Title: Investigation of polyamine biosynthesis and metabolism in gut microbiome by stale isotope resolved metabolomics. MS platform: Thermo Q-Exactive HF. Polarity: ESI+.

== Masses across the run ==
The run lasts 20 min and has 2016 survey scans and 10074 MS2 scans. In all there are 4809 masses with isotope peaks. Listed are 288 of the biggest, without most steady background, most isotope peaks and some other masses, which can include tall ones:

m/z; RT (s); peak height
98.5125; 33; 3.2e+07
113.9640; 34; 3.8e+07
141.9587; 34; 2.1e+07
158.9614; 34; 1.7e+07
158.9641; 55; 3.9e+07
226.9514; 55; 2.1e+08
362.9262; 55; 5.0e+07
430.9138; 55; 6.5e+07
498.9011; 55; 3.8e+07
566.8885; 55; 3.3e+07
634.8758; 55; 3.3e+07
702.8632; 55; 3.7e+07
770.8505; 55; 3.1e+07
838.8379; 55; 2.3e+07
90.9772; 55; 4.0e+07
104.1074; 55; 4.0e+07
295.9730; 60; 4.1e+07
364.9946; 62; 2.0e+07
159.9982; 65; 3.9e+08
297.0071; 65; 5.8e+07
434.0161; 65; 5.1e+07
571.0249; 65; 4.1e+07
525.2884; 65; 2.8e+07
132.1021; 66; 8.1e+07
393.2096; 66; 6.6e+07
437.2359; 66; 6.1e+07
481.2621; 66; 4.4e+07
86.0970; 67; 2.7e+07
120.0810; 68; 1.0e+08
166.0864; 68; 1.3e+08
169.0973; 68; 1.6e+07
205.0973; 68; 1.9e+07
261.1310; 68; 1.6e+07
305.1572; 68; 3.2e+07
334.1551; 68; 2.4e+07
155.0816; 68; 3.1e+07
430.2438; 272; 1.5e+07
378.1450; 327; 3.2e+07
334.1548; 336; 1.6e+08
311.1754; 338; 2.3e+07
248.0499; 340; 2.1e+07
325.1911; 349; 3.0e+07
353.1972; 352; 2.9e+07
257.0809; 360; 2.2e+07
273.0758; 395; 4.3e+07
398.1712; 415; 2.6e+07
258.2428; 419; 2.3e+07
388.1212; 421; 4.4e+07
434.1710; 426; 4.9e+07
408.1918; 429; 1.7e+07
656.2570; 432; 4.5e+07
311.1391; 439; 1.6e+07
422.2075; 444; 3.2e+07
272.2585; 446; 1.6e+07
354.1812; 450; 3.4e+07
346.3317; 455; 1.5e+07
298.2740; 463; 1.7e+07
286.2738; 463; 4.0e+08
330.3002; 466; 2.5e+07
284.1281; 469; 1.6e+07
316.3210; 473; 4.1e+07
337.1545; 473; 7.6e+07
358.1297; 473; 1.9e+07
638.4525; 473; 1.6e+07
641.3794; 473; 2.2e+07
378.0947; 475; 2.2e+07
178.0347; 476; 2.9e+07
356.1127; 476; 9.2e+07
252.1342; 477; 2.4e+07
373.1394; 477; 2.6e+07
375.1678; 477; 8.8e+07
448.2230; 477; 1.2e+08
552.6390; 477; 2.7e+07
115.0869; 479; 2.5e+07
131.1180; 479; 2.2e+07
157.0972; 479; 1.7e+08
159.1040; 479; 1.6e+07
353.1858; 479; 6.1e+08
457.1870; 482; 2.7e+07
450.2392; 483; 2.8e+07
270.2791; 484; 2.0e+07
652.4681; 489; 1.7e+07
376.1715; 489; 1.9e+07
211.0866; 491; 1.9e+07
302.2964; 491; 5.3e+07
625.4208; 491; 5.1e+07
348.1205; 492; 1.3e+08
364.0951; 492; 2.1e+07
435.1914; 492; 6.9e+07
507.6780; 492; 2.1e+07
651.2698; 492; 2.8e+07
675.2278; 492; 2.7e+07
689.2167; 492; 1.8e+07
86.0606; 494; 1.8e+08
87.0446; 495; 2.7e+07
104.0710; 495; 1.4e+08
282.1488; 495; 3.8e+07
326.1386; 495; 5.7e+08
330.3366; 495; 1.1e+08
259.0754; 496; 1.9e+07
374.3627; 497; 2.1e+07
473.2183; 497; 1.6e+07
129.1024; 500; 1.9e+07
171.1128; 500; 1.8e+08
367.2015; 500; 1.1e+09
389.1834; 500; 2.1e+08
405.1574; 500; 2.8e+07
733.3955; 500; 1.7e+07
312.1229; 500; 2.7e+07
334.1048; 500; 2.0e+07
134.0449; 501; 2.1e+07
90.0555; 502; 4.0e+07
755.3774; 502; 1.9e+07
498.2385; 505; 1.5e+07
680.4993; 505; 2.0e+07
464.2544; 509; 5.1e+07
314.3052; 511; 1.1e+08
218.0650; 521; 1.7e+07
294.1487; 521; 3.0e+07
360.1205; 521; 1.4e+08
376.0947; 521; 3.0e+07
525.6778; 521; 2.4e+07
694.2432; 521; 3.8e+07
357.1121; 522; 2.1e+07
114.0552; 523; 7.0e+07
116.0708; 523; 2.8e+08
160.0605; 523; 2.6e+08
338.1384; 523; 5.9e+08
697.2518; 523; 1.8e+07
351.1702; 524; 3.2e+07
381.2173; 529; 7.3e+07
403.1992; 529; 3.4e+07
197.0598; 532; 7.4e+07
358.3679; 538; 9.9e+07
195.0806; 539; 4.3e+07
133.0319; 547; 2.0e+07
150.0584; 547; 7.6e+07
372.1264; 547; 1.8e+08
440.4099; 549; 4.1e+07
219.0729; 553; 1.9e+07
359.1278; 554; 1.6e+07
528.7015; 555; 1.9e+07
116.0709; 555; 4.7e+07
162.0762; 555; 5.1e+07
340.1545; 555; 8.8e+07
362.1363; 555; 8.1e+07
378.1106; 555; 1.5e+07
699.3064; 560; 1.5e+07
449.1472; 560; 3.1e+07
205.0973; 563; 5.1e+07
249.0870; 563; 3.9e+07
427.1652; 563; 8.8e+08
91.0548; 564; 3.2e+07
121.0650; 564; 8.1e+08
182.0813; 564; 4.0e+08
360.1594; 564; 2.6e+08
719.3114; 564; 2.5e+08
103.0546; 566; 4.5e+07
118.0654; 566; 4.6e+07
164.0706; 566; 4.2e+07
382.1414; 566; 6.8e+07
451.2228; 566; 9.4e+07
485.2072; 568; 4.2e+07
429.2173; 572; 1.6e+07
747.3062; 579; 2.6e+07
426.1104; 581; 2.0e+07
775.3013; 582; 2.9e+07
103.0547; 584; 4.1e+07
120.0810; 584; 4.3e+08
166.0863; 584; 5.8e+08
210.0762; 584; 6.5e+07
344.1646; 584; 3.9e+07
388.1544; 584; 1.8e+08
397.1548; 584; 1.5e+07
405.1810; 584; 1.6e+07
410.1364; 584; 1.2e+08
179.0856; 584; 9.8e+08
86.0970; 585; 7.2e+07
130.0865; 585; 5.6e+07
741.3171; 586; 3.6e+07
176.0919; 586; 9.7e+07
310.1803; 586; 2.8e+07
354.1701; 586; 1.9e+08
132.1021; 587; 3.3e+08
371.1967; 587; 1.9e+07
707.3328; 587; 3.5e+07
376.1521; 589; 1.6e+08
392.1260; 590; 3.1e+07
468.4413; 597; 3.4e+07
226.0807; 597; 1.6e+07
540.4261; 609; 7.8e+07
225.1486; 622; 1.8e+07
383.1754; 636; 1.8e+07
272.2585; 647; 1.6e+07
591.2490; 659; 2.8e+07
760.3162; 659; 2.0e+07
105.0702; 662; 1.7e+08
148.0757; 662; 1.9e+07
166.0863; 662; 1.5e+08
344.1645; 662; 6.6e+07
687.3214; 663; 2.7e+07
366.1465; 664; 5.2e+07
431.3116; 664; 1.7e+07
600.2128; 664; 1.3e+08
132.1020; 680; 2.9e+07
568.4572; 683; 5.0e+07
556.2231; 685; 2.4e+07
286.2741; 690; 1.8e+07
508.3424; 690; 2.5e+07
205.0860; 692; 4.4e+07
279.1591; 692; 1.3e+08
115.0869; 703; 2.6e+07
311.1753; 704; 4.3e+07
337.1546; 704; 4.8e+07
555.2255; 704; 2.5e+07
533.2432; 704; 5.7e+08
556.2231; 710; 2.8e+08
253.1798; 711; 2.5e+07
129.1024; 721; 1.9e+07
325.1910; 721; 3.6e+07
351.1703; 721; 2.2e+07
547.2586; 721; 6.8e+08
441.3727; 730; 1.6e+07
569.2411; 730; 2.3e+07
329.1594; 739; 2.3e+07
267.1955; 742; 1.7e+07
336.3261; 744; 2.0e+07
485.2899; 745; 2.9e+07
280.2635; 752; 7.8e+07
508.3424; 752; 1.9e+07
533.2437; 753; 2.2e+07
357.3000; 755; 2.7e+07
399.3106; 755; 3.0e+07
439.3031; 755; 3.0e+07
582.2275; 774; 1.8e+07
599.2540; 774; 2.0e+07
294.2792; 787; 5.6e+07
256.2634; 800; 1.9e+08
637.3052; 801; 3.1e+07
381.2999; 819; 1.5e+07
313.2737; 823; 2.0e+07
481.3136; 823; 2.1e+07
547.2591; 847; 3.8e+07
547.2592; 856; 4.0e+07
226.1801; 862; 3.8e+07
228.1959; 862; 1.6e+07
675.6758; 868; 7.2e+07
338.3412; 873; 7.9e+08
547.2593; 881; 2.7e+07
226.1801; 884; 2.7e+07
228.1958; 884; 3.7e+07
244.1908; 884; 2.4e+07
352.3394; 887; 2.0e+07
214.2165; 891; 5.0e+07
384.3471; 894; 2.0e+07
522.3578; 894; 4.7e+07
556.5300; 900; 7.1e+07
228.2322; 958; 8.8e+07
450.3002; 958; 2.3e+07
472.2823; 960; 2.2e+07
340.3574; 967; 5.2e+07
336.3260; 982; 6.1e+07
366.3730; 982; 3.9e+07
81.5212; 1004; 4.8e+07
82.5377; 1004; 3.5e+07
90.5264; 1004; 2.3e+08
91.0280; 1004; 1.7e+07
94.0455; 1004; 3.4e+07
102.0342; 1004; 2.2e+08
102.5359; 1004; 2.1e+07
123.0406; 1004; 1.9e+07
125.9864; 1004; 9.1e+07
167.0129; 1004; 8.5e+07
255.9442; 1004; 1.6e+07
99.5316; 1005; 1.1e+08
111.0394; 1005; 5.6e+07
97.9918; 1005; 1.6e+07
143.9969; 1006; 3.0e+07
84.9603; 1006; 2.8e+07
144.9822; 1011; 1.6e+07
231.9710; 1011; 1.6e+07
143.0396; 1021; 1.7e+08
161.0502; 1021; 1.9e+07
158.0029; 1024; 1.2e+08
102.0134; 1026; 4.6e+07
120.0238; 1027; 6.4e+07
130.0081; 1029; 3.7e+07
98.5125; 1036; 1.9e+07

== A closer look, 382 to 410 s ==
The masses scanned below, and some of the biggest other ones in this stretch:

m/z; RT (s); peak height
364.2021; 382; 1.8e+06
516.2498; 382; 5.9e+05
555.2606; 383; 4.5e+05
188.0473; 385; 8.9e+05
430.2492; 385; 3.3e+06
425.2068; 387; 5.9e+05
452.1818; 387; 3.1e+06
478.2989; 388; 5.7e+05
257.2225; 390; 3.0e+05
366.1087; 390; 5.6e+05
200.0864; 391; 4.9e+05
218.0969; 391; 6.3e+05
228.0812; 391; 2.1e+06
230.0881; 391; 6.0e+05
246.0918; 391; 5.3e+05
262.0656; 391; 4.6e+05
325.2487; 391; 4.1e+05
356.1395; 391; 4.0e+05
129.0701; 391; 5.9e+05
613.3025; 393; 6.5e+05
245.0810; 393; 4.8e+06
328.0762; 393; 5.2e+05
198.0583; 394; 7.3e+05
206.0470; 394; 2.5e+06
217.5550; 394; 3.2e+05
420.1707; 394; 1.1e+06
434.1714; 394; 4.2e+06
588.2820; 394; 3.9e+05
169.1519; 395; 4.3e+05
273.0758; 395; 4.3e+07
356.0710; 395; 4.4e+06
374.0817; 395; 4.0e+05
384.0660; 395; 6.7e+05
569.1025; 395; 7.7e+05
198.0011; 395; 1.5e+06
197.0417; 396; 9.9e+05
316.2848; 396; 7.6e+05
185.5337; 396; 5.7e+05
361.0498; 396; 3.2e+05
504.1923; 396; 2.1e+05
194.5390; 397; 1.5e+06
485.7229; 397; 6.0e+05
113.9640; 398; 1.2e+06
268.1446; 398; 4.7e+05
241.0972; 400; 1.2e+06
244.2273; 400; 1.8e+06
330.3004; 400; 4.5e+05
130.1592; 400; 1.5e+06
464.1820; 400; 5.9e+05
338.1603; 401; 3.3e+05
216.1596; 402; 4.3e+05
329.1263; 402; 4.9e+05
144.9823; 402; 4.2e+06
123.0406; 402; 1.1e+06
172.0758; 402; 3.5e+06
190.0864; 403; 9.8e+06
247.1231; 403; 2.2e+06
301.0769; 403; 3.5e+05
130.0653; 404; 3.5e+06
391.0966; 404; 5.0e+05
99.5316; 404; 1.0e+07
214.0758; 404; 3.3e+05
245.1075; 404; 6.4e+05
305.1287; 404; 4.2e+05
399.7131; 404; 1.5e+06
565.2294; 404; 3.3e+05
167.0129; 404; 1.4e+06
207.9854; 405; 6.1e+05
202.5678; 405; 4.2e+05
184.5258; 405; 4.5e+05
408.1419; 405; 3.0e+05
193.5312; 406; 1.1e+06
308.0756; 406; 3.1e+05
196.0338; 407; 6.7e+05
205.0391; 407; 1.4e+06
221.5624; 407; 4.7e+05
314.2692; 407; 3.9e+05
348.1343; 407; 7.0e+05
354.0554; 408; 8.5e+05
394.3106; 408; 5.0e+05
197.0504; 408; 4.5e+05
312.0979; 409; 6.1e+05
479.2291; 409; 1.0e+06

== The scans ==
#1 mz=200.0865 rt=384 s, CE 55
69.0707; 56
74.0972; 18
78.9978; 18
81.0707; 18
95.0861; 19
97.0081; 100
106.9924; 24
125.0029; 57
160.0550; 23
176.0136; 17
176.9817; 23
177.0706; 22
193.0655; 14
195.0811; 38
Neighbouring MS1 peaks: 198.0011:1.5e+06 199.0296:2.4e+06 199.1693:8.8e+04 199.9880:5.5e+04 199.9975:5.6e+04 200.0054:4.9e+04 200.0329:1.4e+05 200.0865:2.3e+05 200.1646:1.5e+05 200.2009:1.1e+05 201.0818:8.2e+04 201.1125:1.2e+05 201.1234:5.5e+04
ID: Fragments with one fitting formula: 95.0861 C7H11+, 81.0707 C6H9+, 74.0972 C4H12N+, 69.0707 C5H9+. No confident formula. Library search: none. The spectrum may be mixed.

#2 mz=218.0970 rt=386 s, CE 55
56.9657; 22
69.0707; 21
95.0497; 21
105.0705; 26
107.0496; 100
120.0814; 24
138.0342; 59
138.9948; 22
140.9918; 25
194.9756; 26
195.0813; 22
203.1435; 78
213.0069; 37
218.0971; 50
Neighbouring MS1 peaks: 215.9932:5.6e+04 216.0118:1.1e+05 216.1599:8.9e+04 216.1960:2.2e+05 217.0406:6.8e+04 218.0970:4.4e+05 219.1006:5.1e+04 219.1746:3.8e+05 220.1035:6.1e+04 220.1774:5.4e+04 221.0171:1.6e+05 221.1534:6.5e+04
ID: Fragments with one fitting formula: 95.0497 C6H7O+, 69.0707 C5H9+. No confident formula. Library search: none.

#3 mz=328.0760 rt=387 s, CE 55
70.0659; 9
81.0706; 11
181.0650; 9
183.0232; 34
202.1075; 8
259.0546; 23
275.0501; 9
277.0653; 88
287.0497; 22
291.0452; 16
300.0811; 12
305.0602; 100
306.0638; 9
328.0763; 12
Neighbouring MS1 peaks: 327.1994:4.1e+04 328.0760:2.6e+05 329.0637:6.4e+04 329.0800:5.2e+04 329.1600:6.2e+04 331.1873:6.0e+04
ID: Fragments with one fitting formula: 81.0706 C6H9+, 70.0659 C4H8N+. No confident formula. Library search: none.

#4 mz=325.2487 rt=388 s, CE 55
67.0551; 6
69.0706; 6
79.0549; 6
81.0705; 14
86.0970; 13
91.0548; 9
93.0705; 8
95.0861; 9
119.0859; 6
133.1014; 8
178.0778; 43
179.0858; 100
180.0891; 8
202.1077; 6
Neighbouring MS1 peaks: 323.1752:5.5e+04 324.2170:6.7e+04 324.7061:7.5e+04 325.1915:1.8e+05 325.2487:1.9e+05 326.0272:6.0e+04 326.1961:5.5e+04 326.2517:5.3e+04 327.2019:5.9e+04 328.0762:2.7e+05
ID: Tentative composition C18H33N2O3+. This spectrum alone may not be enough to confirm it. Some main peaks are unassigned, so the spectrum may be mixed. The spectrum may be mixed.

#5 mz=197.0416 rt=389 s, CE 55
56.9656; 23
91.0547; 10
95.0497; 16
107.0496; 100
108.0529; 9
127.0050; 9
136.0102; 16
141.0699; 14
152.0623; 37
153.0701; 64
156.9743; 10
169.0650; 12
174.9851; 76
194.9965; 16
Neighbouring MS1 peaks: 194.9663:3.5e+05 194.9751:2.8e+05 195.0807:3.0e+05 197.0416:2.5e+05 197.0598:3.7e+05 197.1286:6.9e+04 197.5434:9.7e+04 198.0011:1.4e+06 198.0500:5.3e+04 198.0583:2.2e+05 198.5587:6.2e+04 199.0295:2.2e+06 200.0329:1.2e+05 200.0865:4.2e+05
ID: Fragments with one fitting formula: 95.0497 C6H7O+. No confident formula. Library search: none. The spectrum may be mixed.

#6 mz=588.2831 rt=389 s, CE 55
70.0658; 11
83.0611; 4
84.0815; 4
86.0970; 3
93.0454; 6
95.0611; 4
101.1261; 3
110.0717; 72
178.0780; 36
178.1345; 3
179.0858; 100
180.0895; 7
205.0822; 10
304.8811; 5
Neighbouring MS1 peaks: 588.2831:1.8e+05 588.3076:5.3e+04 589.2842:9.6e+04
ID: Tentative composition C32H38N5O6+.

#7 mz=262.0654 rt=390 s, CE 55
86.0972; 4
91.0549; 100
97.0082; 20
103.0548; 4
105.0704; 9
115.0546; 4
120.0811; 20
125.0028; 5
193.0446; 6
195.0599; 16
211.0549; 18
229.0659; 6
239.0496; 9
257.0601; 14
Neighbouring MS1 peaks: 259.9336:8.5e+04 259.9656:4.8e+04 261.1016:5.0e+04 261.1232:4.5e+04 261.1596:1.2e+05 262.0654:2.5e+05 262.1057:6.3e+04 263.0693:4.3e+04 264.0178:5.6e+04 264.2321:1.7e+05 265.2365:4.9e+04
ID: Fragments with one fitting formula: 120.0811 C8H10N+, 105.0704 C8H9+, 91.0549 C7H7+. No confident formula. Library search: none.

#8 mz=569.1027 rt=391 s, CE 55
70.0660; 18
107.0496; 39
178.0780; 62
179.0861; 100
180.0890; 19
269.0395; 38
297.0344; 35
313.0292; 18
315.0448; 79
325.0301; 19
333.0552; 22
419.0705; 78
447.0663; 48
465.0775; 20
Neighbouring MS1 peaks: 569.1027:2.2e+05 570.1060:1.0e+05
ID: Fragments with one fitting formula: 107.0496 C7H7O+. No confident formula. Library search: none.

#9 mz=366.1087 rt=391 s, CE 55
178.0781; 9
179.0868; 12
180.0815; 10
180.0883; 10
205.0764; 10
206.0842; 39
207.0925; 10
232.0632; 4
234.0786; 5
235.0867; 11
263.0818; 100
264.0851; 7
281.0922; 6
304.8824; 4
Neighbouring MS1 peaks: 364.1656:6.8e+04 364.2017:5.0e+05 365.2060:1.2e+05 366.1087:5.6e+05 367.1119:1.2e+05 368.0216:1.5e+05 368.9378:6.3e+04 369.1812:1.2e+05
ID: C19H16N3O5+; most likely C19H15N3O5 as [M+H]+. No structure assigned.

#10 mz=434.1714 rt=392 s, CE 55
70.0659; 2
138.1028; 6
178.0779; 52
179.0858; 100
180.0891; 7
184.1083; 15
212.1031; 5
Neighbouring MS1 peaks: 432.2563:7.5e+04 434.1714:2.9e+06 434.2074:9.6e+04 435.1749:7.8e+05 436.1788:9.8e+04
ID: Tentative composition C24H24N3O5+.

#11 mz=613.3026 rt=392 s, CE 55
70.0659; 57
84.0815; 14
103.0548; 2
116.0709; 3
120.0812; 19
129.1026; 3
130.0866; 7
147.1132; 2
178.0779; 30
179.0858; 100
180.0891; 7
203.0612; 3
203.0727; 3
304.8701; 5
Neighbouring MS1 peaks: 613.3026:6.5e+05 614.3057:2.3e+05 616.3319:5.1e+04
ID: Tentative composition C35H41N4O6+.

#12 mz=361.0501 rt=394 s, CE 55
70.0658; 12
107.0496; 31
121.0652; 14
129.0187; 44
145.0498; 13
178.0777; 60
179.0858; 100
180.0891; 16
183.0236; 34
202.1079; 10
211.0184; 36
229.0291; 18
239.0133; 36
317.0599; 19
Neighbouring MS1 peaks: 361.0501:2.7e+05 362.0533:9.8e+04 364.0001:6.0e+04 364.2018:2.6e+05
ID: Fragments with one fitting formula: 129.0187 C5H5O4+, 121.0652 C8H9O+, 107.0496 C7H7O+, 70.0658 C4H8N+. No confident formula. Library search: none.

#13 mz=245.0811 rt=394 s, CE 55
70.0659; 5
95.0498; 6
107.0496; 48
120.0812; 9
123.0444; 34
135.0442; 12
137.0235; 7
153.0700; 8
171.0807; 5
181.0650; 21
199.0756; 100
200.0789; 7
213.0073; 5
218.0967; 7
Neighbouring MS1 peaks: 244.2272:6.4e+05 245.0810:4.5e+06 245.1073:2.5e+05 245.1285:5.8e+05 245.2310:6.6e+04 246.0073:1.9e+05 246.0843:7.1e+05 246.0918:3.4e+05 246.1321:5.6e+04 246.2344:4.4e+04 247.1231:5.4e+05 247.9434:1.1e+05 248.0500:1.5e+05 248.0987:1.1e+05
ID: C14H13O4+; most likely C14H12O4 as [M+H]+. No structure assigned. Class: Stilbenes.
Ranked candidates for C14H12O4 [M+H]+:
- O=C(Cc1ccc(O)cc1)c1ccc(O)cc1O, p=0.38
- none of these, p=0.62

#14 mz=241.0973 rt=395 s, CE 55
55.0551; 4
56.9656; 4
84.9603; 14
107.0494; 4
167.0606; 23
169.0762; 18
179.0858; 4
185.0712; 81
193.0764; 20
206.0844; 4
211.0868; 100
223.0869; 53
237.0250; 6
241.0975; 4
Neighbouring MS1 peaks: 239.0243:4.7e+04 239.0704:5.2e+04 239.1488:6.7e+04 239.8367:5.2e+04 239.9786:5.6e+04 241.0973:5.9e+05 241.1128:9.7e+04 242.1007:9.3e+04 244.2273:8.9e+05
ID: C14H13N2O2+; most likely C14H12N2O2 as [M+H]+. No structure assigned.
Ranked candidates for C14H12N2O2 [M+H]+:
- 3-hydroxy-1-(9H-pyrido[3,4-b]indol-1-yl)propan-1-one, O=C(CCO)c1nccc2c1[nH]c1ccccc12 (in silico), p=0.18
- none of these, p=0.82

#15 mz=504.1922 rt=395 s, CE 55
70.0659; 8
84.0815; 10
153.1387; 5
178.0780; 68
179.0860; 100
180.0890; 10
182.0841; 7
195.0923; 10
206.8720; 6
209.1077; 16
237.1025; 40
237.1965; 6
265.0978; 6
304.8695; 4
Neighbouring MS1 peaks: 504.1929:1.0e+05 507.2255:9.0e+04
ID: Fragments with one fitting formula: 84.0815 C5H10N+, 70.0659 C4H8N+. No confident formula. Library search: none.

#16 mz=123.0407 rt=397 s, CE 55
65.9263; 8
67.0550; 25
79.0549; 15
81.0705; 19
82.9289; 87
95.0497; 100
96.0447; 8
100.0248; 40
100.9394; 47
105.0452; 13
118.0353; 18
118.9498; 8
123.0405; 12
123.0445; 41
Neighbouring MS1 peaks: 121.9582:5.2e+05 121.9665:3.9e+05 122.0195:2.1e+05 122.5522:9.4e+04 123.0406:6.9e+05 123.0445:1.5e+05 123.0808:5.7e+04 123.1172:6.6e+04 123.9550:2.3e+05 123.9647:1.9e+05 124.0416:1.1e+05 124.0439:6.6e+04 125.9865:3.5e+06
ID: Fragments with one fitting formula: 67.0550 C5H7+. No confident formula. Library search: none.

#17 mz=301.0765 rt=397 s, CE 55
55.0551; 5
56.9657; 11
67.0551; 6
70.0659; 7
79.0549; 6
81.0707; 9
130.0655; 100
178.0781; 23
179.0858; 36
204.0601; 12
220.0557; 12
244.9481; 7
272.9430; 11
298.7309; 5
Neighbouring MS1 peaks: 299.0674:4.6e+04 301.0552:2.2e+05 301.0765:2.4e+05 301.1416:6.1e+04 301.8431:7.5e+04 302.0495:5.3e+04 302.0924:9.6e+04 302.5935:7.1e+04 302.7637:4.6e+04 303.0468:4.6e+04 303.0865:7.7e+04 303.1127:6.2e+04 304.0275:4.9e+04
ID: Fragments with one fitting formula: 130.0655 C9H8N+, 81.0707 C6H9+, 79.0549 C6H7+, 70.0659 C4H8N+, 67.0551 C5H7+. No confident formula. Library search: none. The spectrum may be mixed.

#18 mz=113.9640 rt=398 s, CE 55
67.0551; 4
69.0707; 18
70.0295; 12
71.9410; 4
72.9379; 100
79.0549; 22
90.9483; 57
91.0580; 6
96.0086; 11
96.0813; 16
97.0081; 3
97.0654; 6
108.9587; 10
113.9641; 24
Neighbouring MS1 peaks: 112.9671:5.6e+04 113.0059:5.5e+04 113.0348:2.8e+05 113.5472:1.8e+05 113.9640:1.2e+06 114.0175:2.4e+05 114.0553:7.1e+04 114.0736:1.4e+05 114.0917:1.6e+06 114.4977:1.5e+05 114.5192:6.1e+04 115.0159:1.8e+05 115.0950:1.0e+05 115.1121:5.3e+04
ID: Probably not a sample metabolite as such: iron adduct ion, FeC2H4NO+. The spectrum may be mixed.

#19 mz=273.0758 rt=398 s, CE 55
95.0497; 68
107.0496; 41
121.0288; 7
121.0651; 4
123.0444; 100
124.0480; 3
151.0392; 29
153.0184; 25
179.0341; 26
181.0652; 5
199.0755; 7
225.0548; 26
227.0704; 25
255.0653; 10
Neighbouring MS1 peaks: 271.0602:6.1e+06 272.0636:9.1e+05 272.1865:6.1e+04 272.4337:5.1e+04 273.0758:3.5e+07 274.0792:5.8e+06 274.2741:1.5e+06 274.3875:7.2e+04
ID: Losses from the precursor: H2O to 255.0653, CH2O2 to 227.0704. [M+H]+ of C15H12O5; best candidate, uncertain: BIDD:ER0071, O=C1c2c(O)cc(O)cc2OCC1c1ccc(O)cc1. Class: Isoflavonoids.
Ranked candidates for C15H12O5 [M+H]+:
- BIDD:ER0071, O=C1c2c(O)cc(O)cc2OCC1c1ccc(O)cc1, p=0.51
- 6-Hydroxydihydrodaidzein, O=C1c2cc(O)c(O)cc2OCC1c1ccc(O)cc1, p=0.18
- 8-Hydroxydihydrodaidzein, O=C1c2ccc(O)c(O)c2OCC1c1ccc(O)cc1, p=0.05
- 7,8-dihydroxy-3-(4-hydroxyphenyl)-3,4-dihydrochromen-2-one, O=C1Oc2c(ccc(O)c2O)CC1c1ccc(O)cc1, p=0.04
- none of these, p=0.22

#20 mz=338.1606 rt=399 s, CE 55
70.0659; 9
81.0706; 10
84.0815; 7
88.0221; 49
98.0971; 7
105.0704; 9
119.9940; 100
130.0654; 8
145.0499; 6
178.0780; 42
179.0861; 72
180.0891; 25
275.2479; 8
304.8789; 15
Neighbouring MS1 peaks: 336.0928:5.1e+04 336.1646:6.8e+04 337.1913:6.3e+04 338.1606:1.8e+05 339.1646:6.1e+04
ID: Fragments with one fitting formula: 130.0654 C9H8N+, 105.0704 C8H9+, 84.0815 C5H10N+, 81.0706 C6H9+, 70.0659 C4H8N+. Formula candidates: C18H28NOS2+ 0.51. Top candidate: [M+H]+ of C18H27NOS2. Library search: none.

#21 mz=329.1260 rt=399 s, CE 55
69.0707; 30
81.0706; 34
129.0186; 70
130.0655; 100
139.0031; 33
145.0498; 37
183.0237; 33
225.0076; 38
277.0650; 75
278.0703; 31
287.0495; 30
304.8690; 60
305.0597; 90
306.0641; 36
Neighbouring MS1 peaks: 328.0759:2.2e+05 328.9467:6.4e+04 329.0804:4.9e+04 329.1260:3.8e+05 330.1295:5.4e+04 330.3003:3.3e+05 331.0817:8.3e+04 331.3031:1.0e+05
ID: Fragments with one fitting formula: 130.0655 C9H8N+, 81.0706 C6H9+, 69.0707 C5H9+. No confident formula. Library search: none.

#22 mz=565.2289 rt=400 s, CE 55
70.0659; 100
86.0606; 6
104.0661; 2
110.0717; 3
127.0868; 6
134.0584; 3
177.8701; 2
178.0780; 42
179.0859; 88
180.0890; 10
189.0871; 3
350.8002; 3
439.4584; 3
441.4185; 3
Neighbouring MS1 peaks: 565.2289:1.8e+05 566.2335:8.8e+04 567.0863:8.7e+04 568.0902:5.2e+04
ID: Tentative composition C29H33N4O8+.

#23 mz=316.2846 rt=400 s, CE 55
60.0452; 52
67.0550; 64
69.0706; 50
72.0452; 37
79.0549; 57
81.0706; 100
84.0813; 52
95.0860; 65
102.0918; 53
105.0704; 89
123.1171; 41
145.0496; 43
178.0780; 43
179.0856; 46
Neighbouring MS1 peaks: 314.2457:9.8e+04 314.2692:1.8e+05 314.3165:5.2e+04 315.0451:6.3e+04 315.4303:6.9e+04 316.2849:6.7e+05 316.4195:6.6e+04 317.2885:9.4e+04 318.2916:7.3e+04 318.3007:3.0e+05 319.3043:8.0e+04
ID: Tentative composition C18H38NO3+.

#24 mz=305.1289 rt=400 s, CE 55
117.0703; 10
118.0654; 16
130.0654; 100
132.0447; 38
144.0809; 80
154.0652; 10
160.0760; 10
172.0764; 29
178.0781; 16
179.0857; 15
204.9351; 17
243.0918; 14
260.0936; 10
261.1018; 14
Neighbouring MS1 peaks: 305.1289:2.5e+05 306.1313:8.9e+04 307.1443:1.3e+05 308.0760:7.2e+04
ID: C19H17N2O2+; most likely C19H16N2O2 as [M+H]+. No structure assigned. Class: Indoles and derivatives.

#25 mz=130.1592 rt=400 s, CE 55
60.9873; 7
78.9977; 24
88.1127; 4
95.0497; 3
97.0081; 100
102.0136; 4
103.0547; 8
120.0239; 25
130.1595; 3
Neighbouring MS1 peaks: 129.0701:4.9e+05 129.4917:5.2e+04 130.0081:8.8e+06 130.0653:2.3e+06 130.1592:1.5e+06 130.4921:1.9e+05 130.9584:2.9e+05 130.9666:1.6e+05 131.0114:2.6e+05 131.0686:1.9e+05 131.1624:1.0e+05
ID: Tentative composition C8H20N+. Some main peaks are unassigned, so the spectrum may be mixed. The spectrum may be mixed.

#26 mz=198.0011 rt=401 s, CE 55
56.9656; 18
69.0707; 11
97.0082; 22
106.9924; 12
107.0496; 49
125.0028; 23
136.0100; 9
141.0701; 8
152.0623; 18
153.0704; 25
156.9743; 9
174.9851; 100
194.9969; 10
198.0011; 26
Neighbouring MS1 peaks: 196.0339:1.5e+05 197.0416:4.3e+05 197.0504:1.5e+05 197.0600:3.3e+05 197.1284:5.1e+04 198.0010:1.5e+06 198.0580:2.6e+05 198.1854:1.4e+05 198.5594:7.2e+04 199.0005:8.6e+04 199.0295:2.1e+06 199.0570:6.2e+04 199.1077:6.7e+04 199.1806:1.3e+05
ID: No confident formula. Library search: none.

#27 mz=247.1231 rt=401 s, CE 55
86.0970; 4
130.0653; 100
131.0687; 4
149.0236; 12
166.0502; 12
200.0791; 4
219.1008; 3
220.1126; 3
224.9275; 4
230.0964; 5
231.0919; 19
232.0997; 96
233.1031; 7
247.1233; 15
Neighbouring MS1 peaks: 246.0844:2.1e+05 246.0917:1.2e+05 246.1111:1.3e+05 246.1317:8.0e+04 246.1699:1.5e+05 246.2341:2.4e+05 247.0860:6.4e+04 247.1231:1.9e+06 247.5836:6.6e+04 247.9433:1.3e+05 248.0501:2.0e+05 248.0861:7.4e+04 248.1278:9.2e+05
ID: No confident formula. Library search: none.

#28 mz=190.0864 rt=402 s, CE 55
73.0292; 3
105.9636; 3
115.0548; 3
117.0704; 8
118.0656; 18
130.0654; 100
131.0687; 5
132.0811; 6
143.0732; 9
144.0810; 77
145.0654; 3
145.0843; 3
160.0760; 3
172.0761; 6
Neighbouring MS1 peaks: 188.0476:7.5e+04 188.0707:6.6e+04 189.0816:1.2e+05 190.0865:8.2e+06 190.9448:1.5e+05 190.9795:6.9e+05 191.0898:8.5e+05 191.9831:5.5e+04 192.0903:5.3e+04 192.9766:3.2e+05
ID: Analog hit: 2-hydroxy-3-(1H-indol-3-yl)butanoic acid | CC(c1c[nH]c2ccccc12)C(O)C(=O)O | [M+H]+ | delta -30.0106 | -CH2O. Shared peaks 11, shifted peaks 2. That gives C11H11NO2 ([M+H]+). The scaffold is a hypothesis.

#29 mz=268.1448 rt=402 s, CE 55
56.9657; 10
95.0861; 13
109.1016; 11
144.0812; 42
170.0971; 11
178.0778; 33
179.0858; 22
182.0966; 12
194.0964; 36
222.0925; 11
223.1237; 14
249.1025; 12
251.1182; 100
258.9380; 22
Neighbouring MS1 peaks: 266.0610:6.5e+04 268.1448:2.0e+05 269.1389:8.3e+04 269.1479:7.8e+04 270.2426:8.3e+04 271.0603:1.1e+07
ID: Losses from the precursor: NH3 to 251.1182, CH3NO to 223.1237. C16H18N3O+; most likely C16H17N3O as [M+H]+. No structure assigned.
Ranked candidates for C16H17N3O [M+H]+:
- NC(=O)C1=CN2CCc3c([nH]c4ccccc34)C2CC1 (in silico), p=0.05
- CN1CC(C(N)=O)=CC2c3cccc4[nH]cc(c34)CC21, p=0.05
- none of these, p=0.90

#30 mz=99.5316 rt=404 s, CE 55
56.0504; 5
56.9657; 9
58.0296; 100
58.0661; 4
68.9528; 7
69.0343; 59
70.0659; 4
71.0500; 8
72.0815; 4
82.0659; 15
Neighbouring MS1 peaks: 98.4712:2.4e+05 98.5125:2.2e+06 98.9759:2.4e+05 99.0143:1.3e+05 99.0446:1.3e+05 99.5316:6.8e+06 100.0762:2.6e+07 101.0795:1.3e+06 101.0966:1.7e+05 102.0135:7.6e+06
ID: No confident formula. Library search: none. The spectrum may be mixed.

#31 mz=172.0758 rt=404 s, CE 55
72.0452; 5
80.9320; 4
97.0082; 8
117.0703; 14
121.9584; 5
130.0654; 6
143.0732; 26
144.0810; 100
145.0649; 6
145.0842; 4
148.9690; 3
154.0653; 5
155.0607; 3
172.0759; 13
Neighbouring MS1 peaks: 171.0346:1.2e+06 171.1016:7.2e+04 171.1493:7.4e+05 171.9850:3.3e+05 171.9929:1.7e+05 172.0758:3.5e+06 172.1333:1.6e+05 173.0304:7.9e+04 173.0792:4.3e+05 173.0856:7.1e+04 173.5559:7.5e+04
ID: Comes out with scan 28, and the two masses fit one molecule, C11H11NO2, as [M+H]+ there and [M+H-H2O]+ here. So this ion is probably C11H10NO+.
Ranked candidates for C11H9NO [M+H]+:
- 2-(1H-indol-3-yl)prop-2-enal, C=C(C=O)c1c[nH]c2ccccc12, p=0.34
- none of these, p=0.66

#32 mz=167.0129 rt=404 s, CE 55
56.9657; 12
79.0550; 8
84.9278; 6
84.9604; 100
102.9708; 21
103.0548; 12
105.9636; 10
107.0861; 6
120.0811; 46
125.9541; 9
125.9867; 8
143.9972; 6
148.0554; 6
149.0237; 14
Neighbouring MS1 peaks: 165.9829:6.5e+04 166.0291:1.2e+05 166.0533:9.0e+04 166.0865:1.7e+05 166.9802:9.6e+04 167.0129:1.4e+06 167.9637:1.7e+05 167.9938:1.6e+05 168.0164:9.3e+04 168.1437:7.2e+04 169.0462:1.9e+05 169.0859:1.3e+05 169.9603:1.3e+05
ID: No confident formula. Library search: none.

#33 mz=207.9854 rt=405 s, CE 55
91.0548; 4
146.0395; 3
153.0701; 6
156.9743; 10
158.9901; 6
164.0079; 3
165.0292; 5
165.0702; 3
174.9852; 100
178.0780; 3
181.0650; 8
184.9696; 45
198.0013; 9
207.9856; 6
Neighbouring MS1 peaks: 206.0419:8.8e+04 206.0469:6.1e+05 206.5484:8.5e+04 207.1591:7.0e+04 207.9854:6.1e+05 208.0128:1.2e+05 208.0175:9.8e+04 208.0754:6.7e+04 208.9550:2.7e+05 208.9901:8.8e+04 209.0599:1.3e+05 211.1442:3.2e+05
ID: Reads as inorganic or metal-containing ion.

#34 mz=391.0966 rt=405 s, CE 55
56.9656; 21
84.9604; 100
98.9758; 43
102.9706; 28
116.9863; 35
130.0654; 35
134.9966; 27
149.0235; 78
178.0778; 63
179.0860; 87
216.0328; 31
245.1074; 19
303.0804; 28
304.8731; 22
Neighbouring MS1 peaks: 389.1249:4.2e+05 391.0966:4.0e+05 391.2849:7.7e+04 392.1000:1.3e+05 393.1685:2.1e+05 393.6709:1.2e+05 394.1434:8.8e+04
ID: Fragments with one fitting formula: 130.0654 C9H8N+. No confident formula. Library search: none.

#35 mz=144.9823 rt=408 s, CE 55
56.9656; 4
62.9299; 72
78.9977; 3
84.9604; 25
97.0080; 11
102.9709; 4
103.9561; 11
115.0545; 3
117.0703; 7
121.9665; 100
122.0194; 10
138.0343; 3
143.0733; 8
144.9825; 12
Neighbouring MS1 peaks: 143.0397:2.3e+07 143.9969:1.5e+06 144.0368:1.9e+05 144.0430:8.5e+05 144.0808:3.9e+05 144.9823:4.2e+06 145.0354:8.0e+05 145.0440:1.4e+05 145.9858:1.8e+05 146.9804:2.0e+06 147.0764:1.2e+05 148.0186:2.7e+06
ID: Reads as inorganic or metal-containing ion.

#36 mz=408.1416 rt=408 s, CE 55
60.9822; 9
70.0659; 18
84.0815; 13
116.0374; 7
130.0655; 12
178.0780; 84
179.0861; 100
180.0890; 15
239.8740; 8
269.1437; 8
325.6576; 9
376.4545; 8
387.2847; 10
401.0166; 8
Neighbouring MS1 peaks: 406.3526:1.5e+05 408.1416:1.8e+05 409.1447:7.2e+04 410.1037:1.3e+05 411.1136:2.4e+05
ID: Fragments with one fitting formula: 130.0655 C9H8N+, 84.0815 C5H10N+, 70.0659 C4H8N+. No confident formula. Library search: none.

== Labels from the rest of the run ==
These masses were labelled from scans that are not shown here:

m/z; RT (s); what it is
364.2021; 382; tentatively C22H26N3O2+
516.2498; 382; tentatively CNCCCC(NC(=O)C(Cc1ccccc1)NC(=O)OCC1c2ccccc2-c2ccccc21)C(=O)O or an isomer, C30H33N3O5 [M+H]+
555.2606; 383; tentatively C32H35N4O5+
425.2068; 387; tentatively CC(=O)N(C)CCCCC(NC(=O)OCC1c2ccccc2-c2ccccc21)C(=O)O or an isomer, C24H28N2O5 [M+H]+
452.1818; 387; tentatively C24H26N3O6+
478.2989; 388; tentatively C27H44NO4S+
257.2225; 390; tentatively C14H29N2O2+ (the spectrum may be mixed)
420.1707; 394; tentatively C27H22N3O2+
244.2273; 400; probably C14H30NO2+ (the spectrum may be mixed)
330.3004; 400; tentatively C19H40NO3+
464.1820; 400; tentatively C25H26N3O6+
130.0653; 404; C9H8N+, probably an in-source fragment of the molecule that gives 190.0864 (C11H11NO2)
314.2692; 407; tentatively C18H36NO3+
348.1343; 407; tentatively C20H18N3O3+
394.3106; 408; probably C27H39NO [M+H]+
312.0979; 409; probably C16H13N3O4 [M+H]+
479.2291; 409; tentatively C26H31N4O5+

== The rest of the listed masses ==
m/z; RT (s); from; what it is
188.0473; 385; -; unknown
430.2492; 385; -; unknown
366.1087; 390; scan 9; probably C19H15N3O5 [M+H]+
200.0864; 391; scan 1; unknown
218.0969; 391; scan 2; unknown
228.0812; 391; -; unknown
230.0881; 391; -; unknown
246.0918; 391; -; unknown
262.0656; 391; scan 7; unknown
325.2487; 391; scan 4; tentatively C18H33N2O3+ (the spectrum may be mixed)
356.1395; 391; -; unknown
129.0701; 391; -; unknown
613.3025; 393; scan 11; tentatively C35H41N4O6+
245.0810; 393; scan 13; probably C14H12O4 [M+H]+
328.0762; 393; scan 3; unknown
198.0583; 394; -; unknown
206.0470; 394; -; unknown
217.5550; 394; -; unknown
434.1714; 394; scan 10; tentatively C24H24N3O5+
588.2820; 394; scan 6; tentatively C32H38N5O6+
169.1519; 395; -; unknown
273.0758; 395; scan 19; tentatively BIDD:ER0071, C15H12O5 [M+H]+
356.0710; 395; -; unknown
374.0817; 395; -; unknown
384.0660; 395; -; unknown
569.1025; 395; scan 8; unknown
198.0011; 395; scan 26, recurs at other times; unknown (perhaps background, or a peak's tail)
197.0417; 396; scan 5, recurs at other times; unknown (perhaps background, or a peak's tail)
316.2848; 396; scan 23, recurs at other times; tentatively C18H38NO3+ (perhaps background, or a peak's tail)
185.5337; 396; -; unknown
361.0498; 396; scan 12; unknown
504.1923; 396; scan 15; unknown
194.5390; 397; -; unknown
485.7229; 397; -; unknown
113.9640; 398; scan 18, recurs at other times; probably an iron adduct ion (perhaps background, or a peak's tail)
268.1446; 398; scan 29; probably C16H17N3O [M+H]+
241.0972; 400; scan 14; probably C14H12N2O2 [M+H]+
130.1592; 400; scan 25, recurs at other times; tentatively C8H20N+ (the spectrum may be mixed) (perhaps background, or a peak's tail)
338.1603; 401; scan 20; unknown
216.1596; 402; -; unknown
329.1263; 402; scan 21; unknown
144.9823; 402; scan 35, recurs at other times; probably an inorganic or metal-containing ion (perhaps background, or a peak's tail)
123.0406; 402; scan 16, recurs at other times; unknown (perhaps background, or a peak's tail)
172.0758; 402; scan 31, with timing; probably [M+H-H2O]+ of the molecule that gives 190.0864 (C11H11NO2)
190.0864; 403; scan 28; probably C11H11NO2 [M+H]+
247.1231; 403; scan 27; unknown
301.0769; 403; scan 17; unknown
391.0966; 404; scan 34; unknown
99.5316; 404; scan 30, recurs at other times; unknown (perhaps background, or a peak's tail)
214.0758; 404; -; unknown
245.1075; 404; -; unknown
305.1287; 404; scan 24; probably C19H16N2O2 [M+H]+
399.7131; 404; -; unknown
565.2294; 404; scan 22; tentatively C29H33N4O8+
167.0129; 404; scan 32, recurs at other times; unknown (perhaps background, or a peak's tail)
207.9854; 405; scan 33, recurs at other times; probably an inorganic or metal-containing ion (perhaps background, or a peak's tail)
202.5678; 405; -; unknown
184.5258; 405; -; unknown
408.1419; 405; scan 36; unknown
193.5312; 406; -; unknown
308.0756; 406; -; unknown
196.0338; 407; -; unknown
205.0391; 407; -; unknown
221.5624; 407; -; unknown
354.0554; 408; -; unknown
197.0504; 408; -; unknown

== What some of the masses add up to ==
- At 403 s, 3 masses probably come from one molecule, C11H11NO2: 190.0864 [M+H]+, 172.0758 [M+H-H2O]+ and 130.0653 fragment.